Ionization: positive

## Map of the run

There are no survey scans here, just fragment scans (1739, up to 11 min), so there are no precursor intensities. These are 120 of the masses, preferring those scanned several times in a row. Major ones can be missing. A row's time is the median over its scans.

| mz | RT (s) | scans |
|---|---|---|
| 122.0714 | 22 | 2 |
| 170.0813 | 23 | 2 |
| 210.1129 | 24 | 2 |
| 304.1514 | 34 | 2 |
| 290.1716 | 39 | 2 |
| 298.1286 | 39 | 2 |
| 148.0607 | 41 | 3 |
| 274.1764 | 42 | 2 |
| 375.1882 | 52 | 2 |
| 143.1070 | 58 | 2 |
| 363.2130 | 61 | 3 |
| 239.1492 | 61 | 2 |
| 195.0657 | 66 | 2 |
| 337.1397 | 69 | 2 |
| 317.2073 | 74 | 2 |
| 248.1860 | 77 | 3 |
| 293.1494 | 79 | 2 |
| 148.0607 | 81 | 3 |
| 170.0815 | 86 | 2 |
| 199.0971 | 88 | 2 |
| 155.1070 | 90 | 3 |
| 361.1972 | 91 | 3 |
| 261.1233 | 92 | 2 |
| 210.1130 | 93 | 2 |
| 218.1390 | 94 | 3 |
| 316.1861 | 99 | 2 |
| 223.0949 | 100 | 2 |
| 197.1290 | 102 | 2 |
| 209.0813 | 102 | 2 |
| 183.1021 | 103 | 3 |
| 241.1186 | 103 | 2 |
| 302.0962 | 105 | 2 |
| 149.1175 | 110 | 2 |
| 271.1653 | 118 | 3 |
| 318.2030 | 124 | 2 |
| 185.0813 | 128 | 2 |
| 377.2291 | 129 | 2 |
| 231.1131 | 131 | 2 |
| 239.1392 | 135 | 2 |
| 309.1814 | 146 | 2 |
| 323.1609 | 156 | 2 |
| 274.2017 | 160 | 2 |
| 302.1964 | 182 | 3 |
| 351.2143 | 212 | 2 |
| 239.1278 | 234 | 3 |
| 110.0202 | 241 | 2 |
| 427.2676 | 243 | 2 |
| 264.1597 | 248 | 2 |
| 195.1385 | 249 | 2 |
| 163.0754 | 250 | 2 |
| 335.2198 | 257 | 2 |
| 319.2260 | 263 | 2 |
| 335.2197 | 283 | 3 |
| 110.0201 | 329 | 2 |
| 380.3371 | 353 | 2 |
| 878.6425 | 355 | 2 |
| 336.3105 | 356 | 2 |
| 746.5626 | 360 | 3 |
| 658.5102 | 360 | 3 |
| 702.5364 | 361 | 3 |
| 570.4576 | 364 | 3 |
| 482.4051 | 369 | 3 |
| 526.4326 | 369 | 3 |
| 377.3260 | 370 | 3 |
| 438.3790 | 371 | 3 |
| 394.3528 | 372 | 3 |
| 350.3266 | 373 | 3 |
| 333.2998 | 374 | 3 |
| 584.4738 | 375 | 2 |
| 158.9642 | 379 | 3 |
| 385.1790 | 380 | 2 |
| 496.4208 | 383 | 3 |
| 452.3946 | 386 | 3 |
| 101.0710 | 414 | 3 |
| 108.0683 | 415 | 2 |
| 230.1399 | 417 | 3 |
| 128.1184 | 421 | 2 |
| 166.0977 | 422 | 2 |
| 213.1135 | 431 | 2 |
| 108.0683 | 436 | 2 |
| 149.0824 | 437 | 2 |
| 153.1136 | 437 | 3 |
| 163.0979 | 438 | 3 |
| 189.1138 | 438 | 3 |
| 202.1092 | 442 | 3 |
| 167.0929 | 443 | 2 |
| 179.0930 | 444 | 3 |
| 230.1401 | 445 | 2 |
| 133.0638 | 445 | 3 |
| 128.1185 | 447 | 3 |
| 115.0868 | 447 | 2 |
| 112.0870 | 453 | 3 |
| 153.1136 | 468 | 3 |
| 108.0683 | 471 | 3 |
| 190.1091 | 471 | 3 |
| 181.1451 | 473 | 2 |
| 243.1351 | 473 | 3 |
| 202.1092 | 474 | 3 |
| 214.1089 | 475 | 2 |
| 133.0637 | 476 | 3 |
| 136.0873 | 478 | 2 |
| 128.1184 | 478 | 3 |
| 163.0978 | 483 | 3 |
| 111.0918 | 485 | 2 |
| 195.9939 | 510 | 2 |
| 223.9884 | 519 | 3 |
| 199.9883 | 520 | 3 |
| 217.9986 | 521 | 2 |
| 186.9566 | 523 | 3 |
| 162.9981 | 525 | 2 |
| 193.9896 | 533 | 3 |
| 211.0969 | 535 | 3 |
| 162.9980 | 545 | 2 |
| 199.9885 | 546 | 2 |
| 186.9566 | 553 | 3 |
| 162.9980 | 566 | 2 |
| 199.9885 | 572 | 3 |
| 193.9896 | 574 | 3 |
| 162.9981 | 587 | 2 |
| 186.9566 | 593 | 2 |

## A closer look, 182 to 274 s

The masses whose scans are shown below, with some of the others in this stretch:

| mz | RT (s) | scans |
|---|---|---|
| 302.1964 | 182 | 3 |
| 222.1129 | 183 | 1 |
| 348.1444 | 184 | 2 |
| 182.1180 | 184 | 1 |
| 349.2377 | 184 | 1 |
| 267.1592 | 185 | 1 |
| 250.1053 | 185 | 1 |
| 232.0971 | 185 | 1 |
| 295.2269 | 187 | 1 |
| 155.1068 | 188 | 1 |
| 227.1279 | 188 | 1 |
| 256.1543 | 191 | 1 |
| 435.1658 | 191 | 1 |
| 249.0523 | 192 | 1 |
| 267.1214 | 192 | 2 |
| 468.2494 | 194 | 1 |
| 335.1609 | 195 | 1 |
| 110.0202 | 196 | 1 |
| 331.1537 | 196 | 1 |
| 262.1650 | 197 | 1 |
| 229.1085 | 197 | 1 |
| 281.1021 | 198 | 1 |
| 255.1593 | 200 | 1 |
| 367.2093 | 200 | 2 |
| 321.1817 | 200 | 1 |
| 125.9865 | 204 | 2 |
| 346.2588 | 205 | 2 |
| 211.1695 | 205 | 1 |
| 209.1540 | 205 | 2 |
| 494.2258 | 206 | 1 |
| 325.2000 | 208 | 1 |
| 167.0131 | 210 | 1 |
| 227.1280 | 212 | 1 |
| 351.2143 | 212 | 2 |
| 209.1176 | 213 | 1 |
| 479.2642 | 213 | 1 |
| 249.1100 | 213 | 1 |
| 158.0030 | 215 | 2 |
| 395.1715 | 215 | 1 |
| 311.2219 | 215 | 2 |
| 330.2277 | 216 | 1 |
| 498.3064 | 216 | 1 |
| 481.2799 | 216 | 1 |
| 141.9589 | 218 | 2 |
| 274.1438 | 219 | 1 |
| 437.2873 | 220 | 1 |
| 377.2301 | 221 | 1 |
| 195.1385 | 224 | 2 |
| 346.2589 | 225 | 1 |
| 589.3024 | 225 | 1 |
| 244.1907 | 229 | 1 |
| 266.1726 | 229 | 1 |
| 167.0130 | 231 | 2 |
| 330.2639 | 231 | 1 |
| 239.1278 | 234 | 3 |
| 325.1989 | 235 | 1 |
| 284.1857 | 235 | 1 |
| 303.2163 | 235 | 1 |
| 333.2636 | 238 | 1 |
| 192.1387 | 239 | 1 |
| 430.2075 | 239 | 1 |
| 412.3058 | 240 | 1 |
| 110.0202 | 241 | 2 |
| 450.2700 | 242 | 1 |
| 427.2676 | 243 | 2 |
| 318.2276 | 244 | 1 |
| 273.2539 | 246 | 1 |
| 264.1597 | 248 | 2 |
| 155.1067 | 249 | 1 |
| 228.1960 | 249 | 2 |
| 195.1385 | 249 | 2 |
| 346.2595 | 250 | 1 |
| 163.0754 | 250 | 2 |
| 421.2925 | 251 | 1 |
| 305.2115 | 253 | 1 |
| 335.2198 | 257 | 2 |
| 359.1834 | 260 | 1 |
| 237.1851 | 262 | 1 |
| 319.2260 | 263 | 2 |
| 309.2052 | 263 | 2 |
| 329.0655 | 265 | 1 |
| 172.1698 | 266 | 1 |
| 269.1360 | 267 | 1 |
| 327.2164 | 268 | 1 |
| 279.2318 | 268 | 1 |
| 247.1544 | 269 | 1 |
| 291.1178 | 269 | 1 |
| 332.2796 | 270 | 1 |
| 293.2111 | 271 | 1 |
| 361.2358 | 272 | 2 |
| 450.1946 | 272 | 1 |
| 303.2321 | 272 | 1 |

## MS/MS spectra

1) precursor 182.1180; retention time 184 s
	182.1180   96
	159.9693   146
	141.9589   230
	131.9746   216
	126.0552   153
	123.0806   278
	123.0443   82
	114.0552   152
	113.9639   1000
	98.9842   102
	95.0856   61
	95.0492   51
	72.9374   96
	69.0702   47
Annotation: The ion is C10H16NO2+. Possibly formed in the source. Much of the strong signal is not assigned to this ion.

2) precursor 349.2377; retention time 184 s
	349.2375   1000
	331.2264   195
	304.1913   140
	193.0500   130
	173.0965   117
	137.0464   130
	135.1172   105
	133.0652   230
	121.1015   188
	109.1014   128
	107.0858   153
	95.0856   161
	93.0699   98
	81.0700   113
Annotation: Mass differences fit H2O to 331.2264. Small ions: 135.1172 C10H15+, 121.1015 C9H13+, 109.1014 C8H13+, 107.0858 C8H11+, 95.0856 C7H11+, 93.0699 C7H9+, 81.0700 C6H9+. Formula: undetermined. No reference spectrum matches.

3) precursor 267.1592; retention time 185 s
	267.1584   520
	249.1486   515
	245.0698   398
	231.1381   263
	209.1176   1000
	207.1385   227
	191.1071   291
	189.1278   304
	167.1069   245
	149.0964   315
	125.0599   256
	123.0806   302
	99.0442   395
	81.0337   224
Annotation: Ion C15H23O4+, likely [M+H]+ of C15H22O4; structure open.
Annotated peaks: 81.0337: C5H5O+; 99.0442: C5H7O2+; 123.0806: C8H11O+; 125.0599: C7H9O2+; 149.0964: C10H13O+; 167.1069: C10H15O2+; 189.1278: C13H17O+ (C2H6O3 lost); 191.1071: C12H15O2+ (C3H8O2 lost); 207.1385: C13H19O2+ (C2H4O2 lost); 209.1176: C12H17O3+ (C3H6O lost); 231.1381: C15H19O2+ (2 H2O lost); 249.1486: C15H21O3+ (H2O lost); 267.1584: C15H23O4+ precursor

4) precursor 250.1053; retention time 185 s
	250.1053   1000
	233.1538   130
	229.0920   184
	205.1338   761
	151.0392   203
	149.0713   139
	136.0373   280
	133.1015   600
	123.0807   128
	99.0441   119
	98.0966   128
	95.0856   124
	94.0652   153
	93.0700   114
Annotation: Ion C11H17NNaO4+, likely [M+Na]+ of C11H17NO4; structure open. Likely class: Carboxylic acids and derivatives. This ion alone may not settle the call.
Annotated peaks: 93.0700: C7H9+; 94.0652: C6H8N+; 95.0856: C7H11+; 98.0966: C6H12N+; 99.0441: C5H7O2+; 123.0807: C8H11O+; 133.1015: C10H13+; 136.0373: C5H7NNaO2+; 151.0392: C8H7O3+; 250.1053: C11H17NNaO4+ precursor

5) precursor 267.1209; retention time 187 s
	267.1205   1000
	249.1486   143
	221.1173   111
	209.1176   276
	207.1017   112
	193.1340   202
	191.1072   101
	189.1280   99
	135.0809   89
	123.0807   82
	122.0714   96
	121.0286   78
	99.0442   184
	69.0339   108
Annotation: Ion C12H20NaO5+, likely [M+Na]+ of C12H20O5; structure open.
Annotated peaks: 69.0339: C4H5O+; 99.0442: C5H7O2+; 121.0286: C7H5O2+; 123.0807: C8H11O+; 135.0809: C9H11O+; 191.1072: C12H15O2+; 207.1017: C12H15O3+; 209.1176: C12H17O3+; 267.1205: C12H20NaO5+ precursor

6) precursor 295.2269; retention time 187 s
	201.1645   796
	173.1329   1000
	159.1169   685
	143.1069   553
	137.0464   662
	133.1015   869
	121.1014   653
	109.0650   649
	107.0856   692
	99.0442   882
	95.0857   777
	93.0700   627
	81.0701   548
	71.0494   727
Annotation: Small ions: 143.1069 C8H15O2+, 133.1015 C10H13+, 121.1014 C9H13+, 109.0650 C7H9O+, 107.0856 C8H11+, 99.0442 C5H7O2+, 95.0857 C7H11+, 93.0700 C7H9+, 81.0701 C6H9+, 71.0494 C4H7O+. Formula: undetermined. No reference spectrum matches.

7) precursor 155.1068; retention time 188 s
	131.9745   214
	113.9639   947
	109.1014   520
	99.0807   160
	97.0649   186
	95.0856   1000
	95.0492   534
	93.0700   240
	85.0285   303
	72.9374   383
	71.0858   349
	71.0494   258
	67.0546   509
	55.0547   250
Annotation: Mass differences fit CH2O2 to 109.1014, C2H4O2 to 95.0856. Small ions: 109.1014 C8H13+, 99.0807 C6H11O+, 97.0649 C6H9O+, 95.0856 C7H11+, 95.0492 C6H7O+, 93.0700 C7H9+, 85.0285 C4H5O2+, 71.0858 C5H11+, 71.0494 C4H7O+, 67.0546 C5H7+, 55.0547 C4H7+. Formula: undetermined. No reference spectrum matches.

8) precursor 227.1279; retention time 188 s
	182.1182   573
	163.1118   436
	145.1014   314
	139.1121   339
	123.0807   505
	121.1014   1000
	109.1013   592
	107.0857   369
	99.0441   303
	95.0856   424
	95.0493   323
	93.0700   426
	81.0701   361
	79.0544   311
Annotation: Ion C12H19O4+, likely [M+H]+ of C12H18O4; structure open.
Annotated peaks: 79.0544: C6H7+; 81.0701: C6H9+; 93.0700: C7H9+; 95.0493: C6H7O+; 95.0856: C7H11+; 99.0441: C5H7O2+; 107.0857: C8H11+; 109.1013: C8H13+; 121.1014: C9H13+; 123.0807: C8H11O+; 139.1121: C9H15O+ (C3H4O3 lost); 145.1014: C11H13+; 163.1118: C11H15O+ (CH2O2 + H2O lost)

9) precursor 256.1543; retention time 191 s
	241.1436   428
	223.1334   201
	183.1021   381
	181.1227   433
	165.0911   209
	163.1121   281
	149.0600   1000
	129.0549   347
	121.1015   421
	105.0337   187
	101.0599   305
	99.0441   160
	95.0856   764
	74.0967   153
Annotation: Ion C13H22NO4+, likely [M+NH4]+ of C13H18O4; structure open. Likely class: Benzene and substituted derivatives.
Annotated peaks: 95.0856: C7H11+; 99.0441: C5H7O2+; 101.0599: C5H9O2+; 105.0337: C7H5O+; 121.1015: C9H13+; 129.0549: C6H9O3+; 163.1121: C11H15O+ (C2H7NO3 lost); 165.0911: C10H13O2+ (C3H9NO2 lost); 181.1227: C11H17O2+ (C2H5NO2 lost); 183.1021: C10H15O3+ (C3H7NO lost)
Structure candidates for C13H18O4 [M+NH4]+, most likely first: 2-(2-ethoxyethoxy)ethyl benzoate, CCOCCOCCOC(=O)c1ccccc1, p=0.22; other, p=0.78

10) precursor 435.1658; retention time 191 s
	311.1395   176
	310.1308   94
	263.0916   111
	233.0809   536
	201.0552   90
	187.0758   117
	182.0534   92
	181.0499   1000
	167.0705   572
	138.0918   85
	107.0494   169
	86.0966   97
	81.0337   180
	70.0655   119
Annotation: Small ions: 138.0918 C8H12NO+, 107.0494 C7H7O+, 86.0966 C5H12N+, 81.0337 C5H5O+, 70.0655 C4H8N+. Formula candidates: C23H23N4O5+, score 0.38. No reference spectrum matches.

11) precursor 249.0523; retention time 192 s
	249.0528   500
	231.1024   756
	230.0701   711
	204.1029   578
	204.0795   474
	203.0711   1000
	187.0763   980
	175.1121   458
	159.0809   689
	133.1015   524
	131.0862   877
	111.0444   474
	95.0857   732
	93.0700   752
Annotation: Best ion formula, uncertain: C11H14KO4+. This scan alone may not settle the call.

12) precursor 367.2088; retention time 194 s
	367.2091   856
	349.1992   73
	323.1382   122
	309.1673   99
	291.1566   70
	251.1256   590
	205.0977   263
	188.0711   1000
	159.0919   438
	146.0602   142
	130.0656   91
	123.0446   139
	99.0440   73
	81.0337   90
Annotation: Best ion formula, uncertain: C18H32NaO6+. This scan alone may not settle the call. Much of the strong signal is not assigned to this ion.

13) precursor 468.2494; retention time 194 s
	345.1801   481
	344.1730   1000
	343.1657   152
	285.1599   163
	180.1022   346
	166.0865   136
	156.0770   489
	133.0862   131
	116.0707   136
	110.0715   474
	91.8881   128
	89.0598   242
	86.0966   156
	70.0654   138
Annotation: Best ion formula, uncertain: C26H34N3O5+.
Annotated peaks: 70.0654: C4H8N+; 86.0966: C5H12N+; 110.0715: C5H8N3+; 116.0707: C5H10NO2+; 156.0770: C6H10N3O2+; 166.0865: C9H12NO2+; 180.1022: C10H14NO2+; 285.1599: C17H21N2O2+; 343.1657: C19H23N2O4+; 344.1730: C19H24N2O4+•; 345.1801: C19H25N2O4+

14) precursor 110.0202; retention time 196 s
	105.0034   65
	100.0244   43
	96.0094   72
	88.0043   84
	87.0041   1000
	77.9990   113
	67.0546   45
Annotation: Reads as inorganic or metal-containing ion. This scan alone may not settle the call.

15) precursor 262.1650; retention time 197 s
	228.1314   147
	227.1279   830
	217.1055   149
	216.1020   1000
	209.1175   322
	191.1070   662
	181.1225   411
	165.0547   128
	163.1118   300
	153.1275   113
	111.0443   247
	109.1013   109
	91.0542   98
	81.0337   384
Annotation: Elutes with scan 5, and the two masses fit one molecule, C12H20O5, as [M+Na]+ there and [M+NH4]+ here. The ion is then C12H24NO5+.
Annotated peaks: 81.0337: C5H5O+; 91.0542: C7H7+; 109.1013: C8H13+; 111.0443: C6H7O2+; 153.1275: C10H17O+; 163.1118: C11H15O+; 181.1225: C11H17O2+; 191.1070: C12H15O2+; 209.1175: C12H17O3+ (2 H2O + NH3 lost); 227.1279: C12H19O4+ (H2O + NH3 lost)

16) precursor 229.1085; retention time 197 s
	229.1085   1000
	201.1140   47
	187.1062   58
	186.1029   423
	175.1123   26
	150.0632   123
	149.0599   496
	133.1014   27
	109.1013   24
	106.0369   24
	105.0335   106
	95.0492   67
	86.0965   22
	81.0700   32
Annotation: Best ion formula, uncertain: C12H13N4O+. This spectrum alone may not be enough to confirm it.

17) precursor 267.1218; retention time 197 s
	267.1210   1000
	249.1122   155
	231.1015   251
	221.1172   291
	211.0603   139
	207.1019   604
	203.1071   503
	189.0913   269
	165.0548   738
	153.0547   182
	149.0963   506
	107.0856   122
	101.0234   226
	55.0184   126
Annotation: Mass differences fit 2 H2O to 231.1015, CH2O2 to 221.1172, C2H4O2 to 207.1019, CH2O2 + H2O to 203.1071. Formula candidates: C14H19O5+, score 0.88. If C14H19O5+: fragments: 249.1122 C14H17O4+, 231.1015 C14H15O3+, 221.1172 C13H17O3+, 211.0603 C10H11O5+, 207.1019 C12H15O3+, 203.1071 C13H15O2+, 189.0913 C12H13O2+, 165.0548 C9H9O3+, 153.0547 C8H9O3+, 149.0963 C10H13O+, 107.0856 C8H11+, 101.0234 C4H5O3+, 55.0184 C3H3O+. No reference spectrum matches. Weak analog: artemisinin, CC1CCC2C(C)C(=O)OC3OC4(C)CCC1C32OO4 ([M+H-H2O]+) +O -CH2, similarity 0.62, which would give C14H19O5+.

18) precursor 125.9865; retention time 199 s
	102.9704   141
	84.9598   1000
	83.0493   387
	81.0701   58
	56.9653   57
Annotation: Formula: undetermined. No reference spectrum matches.

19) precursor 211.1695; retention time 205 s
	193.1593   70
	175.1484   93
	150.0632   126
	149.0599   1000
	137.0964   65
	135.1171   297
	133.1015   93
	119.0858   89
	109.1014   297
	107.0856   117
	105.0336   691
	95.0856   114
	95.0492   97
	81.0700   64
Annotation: Ion C13H23O2+, likely [M+H]+ of C13H22O2; structure open.

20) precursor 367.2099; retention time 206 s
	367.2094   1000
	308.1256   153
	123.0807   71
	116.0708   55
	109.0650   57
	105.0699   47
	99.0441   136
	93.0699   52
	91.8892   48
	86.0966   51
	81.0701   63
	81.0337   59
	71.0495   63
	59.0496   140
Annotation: Small ions: 123.0807 C8H11O+, 116.0708 C5H10NO2+, 109.0650 C7H9O+, 105.0699 C8H9+, 99.0441 C5H7O2+, 93.0699 C7H9+, 86.0966 C5H12N+, 81.0701 C6H9+, 81.0337 C5H5O+, 71.0495 C4H7O+, 59.0496 C3H7O+. Formula: undetermined. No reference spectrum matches.

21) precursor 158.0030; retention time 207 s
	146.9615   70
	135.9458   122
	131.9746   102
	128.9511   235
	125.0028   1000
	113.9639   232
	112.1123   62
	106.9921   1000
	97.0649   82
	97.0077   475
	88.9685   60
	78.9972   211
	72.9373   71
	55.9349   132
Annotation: Formula: undetermined. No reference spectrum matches.

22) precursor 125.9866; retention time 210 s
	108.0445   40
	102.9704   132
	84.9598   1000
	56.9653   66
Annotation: Likely calcium adduct ion: CaC3H4NO2+.

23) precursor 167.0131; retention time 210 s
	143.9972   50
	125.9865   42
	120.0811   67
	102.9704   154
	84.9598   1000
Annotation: Likely calcium adduct ion: CaC5H7N2O2+.

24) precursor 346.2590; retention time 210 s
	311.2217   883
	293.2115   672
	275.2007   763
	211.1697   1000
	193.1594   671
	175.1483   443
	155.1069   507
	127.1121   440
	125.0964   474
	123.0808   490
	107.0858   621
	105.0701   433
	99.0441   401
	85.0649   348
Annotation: Best ion formula, uncertain: C18H36NO5+.
Annotated peaks: 85.0649: C5H9O+; 99.0441: C5H7O2+; 105.0701: C8H9+; 107.0858: C8H11+; 123.0808: C8H11O+; 125.0964: C8H13O+; 127.1121: C8H15O+; 155.1069: C9H15O2+; 175.1483: C13H19+; 211.1697: C13H23O2+; 275.2007: C18H27O2+; 293.2115: C18H29O3+ (2 H2O + NH3 lost); 311.2217: C18H31O4+ (H2O + NH3 lost)

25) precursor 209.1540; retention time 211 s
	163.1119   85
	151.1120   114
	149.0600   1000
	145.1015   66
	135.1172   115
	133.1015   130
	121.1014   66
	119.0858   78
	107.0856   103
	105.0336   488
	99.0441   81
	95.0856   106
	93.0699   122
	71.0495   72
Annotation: Ion C13H21O2+, likely [M+H]+ of C13H20O2; structure open.
Annotated peaks: 71.0495: C4H7O+; 93.0699: C7H9+; 95.0856: C7H11+; 99.0441: C5H7O2+; 105.0336: C7H5O+; 107.0856: C8H11+; 119.0858: C9H11+ (C4H10O2 lost); 121.1014: C9H13+ (C4H8O2 lost); 133.1015: C10H13+ (C3H8O2 lost); 135.1172: C10H15+ (C3H6O2 lost); 145.1015: C11H13+; 151.1120: C10H15O+ (C3H6O lost); 163.1119: C11H15O+ (C2H6O lost)

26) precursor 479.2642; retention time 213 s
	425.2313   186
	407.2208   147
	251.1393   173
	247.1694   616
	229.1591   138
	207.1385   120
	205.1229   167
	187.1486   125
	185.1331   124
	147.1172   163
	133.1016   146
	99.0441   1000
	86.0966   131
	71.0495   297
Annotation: Small ions: 147.1172 C11H15+, 133.1016 C10H13+, 99.0441 C5H7O2+, 86.0966 C5H12N+, 71.0495 C4H7O+. Formula: undetermined. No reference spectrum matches.

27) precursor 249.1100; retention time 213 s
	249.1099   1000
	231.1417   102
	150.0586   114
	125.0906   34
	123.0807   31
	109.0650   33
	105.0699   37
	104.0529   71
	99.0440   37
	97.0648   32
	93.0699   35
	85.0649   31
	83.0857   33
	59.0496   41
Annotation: Ion C12H18NaO4+, likely [M+Na]+ of C12H18O4; structure open. This scan alone may not settle the call.
Annotated peaks: 59.0496: C3H7O+; 83.0857: C6H11+; 85.0649: C5H9O+; 93.0699: C7H9+; 97.0648: C6H9O+; 99.0440: C5H7O2+; 105.0699: C8H9+; 109.0650: C7H9O+; 123.0807: C8H11O+; 249.1099: C12H18NaO4+ precursor

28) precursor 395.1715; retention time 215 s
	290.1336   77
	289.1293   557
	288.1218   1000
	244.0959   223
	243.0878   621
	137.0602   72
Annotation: Best ion formula, uncertain: C21H23N4O4+.
Annotated peaks: 137.0602: C8H9O2+; 243.0878: C12H11N4O2+; 244.0959: C12H12N4O2+•; 288.1218: C14H16N4O3+•; 289.1293: C14H17N4O3+

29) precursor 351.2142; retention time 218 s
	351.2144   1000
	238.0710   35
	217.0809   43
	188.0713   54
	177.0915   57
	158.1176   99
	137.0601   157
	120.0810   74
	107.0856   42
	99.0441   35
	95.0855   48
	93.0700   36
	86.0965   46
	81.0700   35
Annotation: Small ions: 158.1176 C8H16NO2+, 137.0601 C8H9O2+, 120.0810 C8H10N+, 107.0856 C8H11+, 99.0441 C5H7O2+, 95.0855 C7H11+, 93.0700 C7H9+, 86.0965 C5H12N+, 81.0700 C6H9+. Formula: undetermined. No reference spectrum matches.

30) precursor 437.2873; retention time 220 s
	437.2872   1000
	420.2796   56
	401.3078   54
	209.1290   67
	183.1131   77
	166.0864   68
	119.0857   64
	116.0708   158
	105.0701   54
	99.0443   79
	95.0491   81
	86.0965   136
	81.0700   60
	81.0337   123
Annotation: Small ions: 119.0857 C9H11+, 116.0708 C5H10NO2+, 105.0701 C8H9+, 99.0443 C5H7O2+, 95.0491 C6H7O+, 86.0965 C5H12N+, 81.0700 C6H9+, 81.0337 C5H5O+. Formula: undetermined. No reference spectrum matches.

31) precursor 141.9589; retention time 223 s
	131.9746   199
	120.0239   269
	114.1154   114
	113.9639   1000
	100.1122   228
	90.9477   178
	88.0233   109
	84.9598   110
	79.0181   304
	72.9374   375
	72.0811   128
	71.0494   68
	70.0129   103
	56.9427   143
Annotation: Likely iron adduct ion: FeC3H4NO2+.

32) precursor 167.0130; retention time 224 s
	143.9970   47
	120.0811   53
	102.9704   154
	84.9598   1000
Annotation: Reads as inorganic or metal-containing ion.

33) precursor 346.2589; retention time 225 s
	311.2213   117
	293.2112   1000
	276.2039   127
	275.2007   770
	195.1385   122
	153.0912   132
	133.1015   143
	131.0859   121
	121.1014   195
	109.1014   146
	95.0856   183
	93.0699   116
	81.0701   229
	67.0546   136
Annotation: A weak lead: FA 18:2;O3, C18H32O5, [M+NH4]+.
Annotated peaks: 67.0546: C5H7+; 81.0701: C6H9+; 93.0699: C7H9+; 95.0856: C7H11+; 109.1014: C8H13+; 121.1014: C9H13+; 131.0859: C10H11+; 133.1015: C10H13+; 153.0912: C9H13O2+; 275.2007: C18H27O2+; 293.2112: C18H29O3+ (2 H2O + NH3 lost); 311.2213: C18H31O4+ (H2O + NH3 lost)

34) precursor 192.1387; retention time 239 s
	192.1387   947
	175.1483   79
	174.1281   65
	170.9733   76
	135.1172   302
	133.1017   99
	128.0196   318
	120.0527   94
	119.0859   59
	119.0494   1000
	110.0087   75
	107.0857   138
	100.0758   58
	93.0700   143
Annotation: The ion is C12H18NO+.
Annotated peaks: 93.0700: C7H9+ (C5H9NO lost); 100.0758: C5H10NO+ (C7H8 lost); 107.0857: C8H11+ (C4H7NO lost); 119.0494: C8H7O+ (C4H11N lost); 119.0859: C9H11+ (C3H7NO lost); 133.1017: C10H13+ (C2H5NO lost); 135.1172: C10H15+ (C2H3NO lost); 174.1281: C12H16N+ (H2O lost); 192.1387: C12H18NO+ precursor

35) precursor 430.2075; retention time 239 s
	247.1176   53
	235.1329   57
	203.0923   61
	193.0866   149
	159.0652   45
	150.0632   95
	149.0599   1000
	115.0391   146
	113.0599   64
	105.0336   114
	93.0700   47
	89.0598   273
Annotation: Ion C20H32NO9+, likely [M+NH4]+ of C20H28O9; structure open. Likely class: Benzene and substituted derivatives.
Annotated peaks: 89.0598: C4H9O2+; 93.0700: C7H9+; 105.0336: C7H5O+; 113.0599: C6H9O2+; 115.0391: C5H7O3+; 149.0599: C9H9O2+; 159.0652: C7H11O4+; 193.0866: C11H13O3+; 203.0923: C9H15O5+; 235.1329: C14H19O3+; 247.1176: C11H19O6+
Structure candidates for C20H28O9 [M+NH4]+, most likely first: O=C(CCCC(=O)OCCOCCOC(=O)c1ccccc1)OCCOCCO (in silico), p=0.12; other, p=0.88

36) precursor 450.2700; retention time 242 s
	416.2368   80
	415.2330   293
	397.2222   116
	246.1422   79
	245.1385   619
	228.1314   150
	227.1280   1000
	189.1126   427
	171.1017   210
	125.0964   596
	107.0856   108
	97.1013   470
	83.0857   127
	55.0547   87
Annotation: Best ion formula, uncertain: C21H40NO9+.
Annotated peaks: 55.0547: C4H7+; 83.0857: C6H11+; 97.1013: C7H13+; 107.0856: C8H11+; 125.0964: C8H13O+; 171.1017: C9H15O3+; 189.1126: C9H17O4+; 227.1280: C12H19O4+; 245.1385: C12H21O5+; 397.2222: C21H33O7+ (2 H2O + NH3 lost); 415.2330: C21H35O8+ (H2O + NH3 lost)

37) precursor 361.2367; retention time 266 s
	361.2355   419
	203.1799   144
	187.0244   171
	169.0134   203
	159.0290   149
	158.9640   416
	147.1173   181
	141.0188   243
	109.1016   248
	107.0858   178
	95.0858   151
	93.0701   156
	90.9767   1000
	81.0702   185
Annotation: Best ion formula, uncertain: C20H34NaO4+. This scan alone may not settle the call.
Annotated peaks: 81.0702: C6H9+; 93.0701: C7H9+; 95.0858: C7H11+; 107.0858: C8H11+; 109.1016: C8H13+; 141.0188: C6H5O4+; 147.1173: C11H15+; 203.1799: C15H23+; 361.2355: C20H34NaO4+ precursor

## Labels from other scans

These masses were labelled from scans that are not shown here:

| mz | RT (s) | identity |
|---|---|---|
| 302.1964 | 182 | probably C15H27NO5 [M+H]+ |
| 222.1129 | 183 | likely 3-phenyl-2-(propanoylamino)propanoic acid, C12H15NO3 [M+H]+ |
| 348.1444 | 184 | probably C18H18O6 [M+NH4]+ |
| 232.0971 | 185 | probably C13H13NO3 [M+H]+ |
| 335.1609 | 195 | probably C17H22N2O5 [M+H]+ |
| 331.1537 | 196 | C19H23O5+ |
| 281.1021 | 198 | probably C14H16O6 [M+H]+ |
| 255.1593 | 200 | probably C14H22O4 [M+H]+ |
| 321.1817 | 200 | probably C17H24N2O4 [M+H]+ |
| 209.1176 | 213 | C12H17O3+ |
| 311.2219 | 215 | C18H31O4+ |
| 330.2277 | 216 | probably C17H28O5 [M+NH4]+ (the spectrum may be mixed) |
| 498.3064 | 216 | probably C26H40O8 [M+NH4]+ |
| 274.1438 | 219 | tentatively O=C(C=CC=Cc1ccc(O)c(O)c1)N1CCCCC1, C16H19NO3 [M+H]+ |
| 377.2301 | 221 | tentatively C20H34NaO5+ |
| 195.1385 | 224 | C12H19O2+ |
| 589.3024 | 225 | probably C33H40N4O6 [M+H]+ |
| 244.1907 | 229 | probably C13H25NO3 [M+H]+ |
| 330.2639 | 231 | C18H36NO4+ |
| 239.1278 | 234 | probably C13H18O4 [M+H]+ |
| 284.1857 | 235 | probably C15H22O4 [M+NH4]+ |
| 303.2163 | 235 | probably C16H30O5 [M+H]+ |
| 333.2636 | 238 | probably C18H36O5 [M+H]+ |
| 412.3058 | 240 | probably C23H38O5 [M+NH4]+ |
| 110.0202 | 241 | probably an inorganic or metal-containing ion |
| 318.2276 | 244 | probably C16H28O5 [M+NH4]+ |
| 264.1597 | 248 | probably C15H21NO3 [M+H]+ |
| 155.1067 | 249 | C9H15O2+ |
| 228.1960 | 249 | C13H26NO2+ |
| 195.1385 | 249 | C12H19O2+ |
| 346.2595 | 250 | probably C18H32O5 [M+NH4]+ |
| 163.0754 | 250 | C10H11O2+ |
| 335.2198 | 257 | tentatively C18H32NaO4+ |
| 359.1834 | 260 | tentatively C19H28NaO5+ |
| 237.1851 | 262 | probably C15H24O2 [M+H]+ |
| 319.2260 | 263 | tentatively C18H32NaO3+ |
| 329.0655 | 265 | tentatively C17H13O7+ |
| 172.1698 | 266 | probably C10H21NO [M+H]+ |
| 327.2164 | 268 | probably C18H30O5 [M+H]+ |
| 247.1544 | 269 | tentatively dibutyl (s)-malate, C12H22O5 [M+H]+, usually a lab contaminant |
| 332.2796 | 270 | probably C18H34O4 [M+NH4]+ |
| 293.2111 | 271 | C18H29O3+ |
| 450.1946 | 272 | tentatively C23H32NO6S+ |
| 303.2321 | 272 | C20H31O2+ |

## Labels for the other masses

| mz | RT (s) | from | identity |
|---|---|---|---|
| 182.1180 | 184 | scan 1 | probably C10H16NO2+ (the spectrum may be mixed) |
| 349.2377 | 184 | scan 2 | not assigned |
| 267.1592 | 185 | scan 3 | probably C15H22O4 [M+H]+ |
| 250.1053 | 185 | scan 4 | probably C11H17NO4 [M+Na]+ |
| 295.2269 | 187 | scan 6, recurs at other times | not assigned (perhaps background, or a peak's tail) |
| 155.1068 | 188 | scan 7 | not assigned |
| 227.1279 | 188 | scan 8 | probably C12H18O4 [M+H]+ |
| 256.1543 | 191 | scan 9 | probably C13H18O4 [M+NH4]+ |
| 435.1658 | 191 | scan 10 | not assigned |
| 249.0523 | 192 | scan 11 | tentatively C11H14KO4+ |
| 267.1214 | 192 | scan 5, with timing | probably [M+Na]+ of the molecule that gives 262.1650 (C12H20O5) |
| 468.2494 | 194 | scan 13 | tentatively C26H34N3O5+ |
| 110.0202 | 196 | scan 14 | probably an inorganic or metal-containing ion |
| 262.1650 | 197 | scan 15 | probably C12H20O5 [M+NH4]+ |
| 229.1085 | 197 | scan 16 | tentatively C12H13N4O+ |
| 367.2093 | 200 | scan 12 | tentatively C18H32NaO6+ (the spectrum may be mixed) |
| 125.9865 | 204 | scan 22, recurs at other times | probably a calcium adduct ion (perhaps background, or a peak's tail) |
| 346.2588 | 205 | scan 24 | tentatively C18H36NO5+ |
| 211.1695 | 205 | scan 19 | probably C13H22O2 [M+H]+ |
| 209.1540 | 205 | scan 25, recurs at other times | probably C13H20O2 [M+H]+ (perhaps background, or a peak's tail) |
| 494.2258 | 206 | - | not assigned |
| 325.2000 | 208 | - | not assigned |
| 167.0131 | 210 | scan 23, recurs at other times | probably a calcium adduct ion (perhaps background, or a peak's tail) |
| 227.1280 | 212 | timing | probably [M+H]+ of the molecule that gives 249.1100 (C12H18O4) |
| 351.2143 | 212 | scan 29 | not assigned |
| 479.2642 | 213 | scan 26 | not assigned |
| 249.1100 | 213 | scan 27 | probably C12H18O4 [M+Na]+ |
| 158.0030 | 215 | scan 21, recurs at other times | not assigned (perhaps background, or a peak's tail) |
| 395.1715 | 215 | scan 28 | tentatively C21H23N4O4+ |
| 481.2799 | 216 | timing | probably [M+H]+ of the molecule that gives 498.3064 (C26H40O8) |
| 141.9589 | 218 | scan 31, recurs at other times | probably an iron adduct ion (perhaps background, or a peak's tail) |
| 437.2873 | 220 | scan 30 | not assigned |
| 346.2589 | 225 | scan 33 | tentatively FA 18:2;O3, C18H32O5 [M+NH4]+ |
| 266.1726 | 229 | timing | probably [M+Na]+ of the molecule that gives 244.1907 (C13H25NO3) |
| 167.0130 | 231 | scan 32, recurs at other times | probably an inorganic or metal-containing ion (perhaps background, or a peak's tail) |
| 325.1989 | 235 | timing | probably [M+Na]+ of the molecule that gives 303.2163 (C16H30O5) |
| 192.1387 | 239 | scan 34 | C12H18NO+ |
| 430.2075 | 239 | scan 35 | probably C20H28O9 [M+NH4]+ |
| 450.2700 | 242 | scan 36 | tentatively C21H40NO9+ |
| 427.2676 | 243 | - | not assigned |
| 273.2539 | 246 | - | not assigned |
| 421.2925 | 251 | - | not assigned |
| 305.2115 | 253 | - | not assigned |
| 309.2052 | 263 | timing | probably [M+H-H2O]+ of the molecule that gives 327.2164 (C18H30O5) |
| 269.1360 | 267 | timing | probably [M+Na]+ of the molecule that gives 247.1544 (tentatively dibutyl (s)-malate), usually a lab contaminant |
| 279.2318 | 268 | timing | probably [M+H-2H2O]+ of the molecule that gives 332.2796 (C18H34O4) |
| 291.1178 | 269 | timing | probably [M+2Na-H]+ of the molecule that gives 247.1544 (tentatively dibutyl (s)-malate), usually a lab contaminant |
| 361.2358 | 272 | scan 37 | tentatively C20H34NaO4+ |

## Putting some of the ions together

- At 197 s, 2 masses probably come from one molecule, C12H20O5: 262.1650 [M+NH4]+ and 267.1214 [M+Na]+.
- At 213 s, 2 masses probably come from one molecule, C12H18O4: 249.1100 [M+Na]+ and 227.1280 [M+H]+.
- At 216 s, 2 masses probably come from one molecule, C26H40O8: 498.3064 [M+NH4]+ and 481.2799 [M+H]+.
- At 229 s, 2 masses probably come from one molecule, C13H25NO3: 244.1907 [M+H]+ and 266.1726 [M+Na]+.
- At 235 s, 2 masses probably come from one molecule, C16H30O5: 303.2163 [M+H]+ and 325.1989 [M+Na]+.
- At 268 s, 2 masses probably come from one molecule, C18H30O5: 327.2164 [M+H]+ and 309.2052 [M+H-H2O]+.
- At 269 s, 3 masses probably come from one molecule, tentatively dibutyl (s)-malate (C12H22O5), usually a lab contaminant: 247.1544 [M+H]+, 269.1360 [M+Na]+ and 291.1178 [M+2Na-H]+.
- At 270 s, 2 masses probably come from one molecule, C18H34O4: 332.2796 [M+NH4]+ and 279.2318 [M+H-2H2O]+.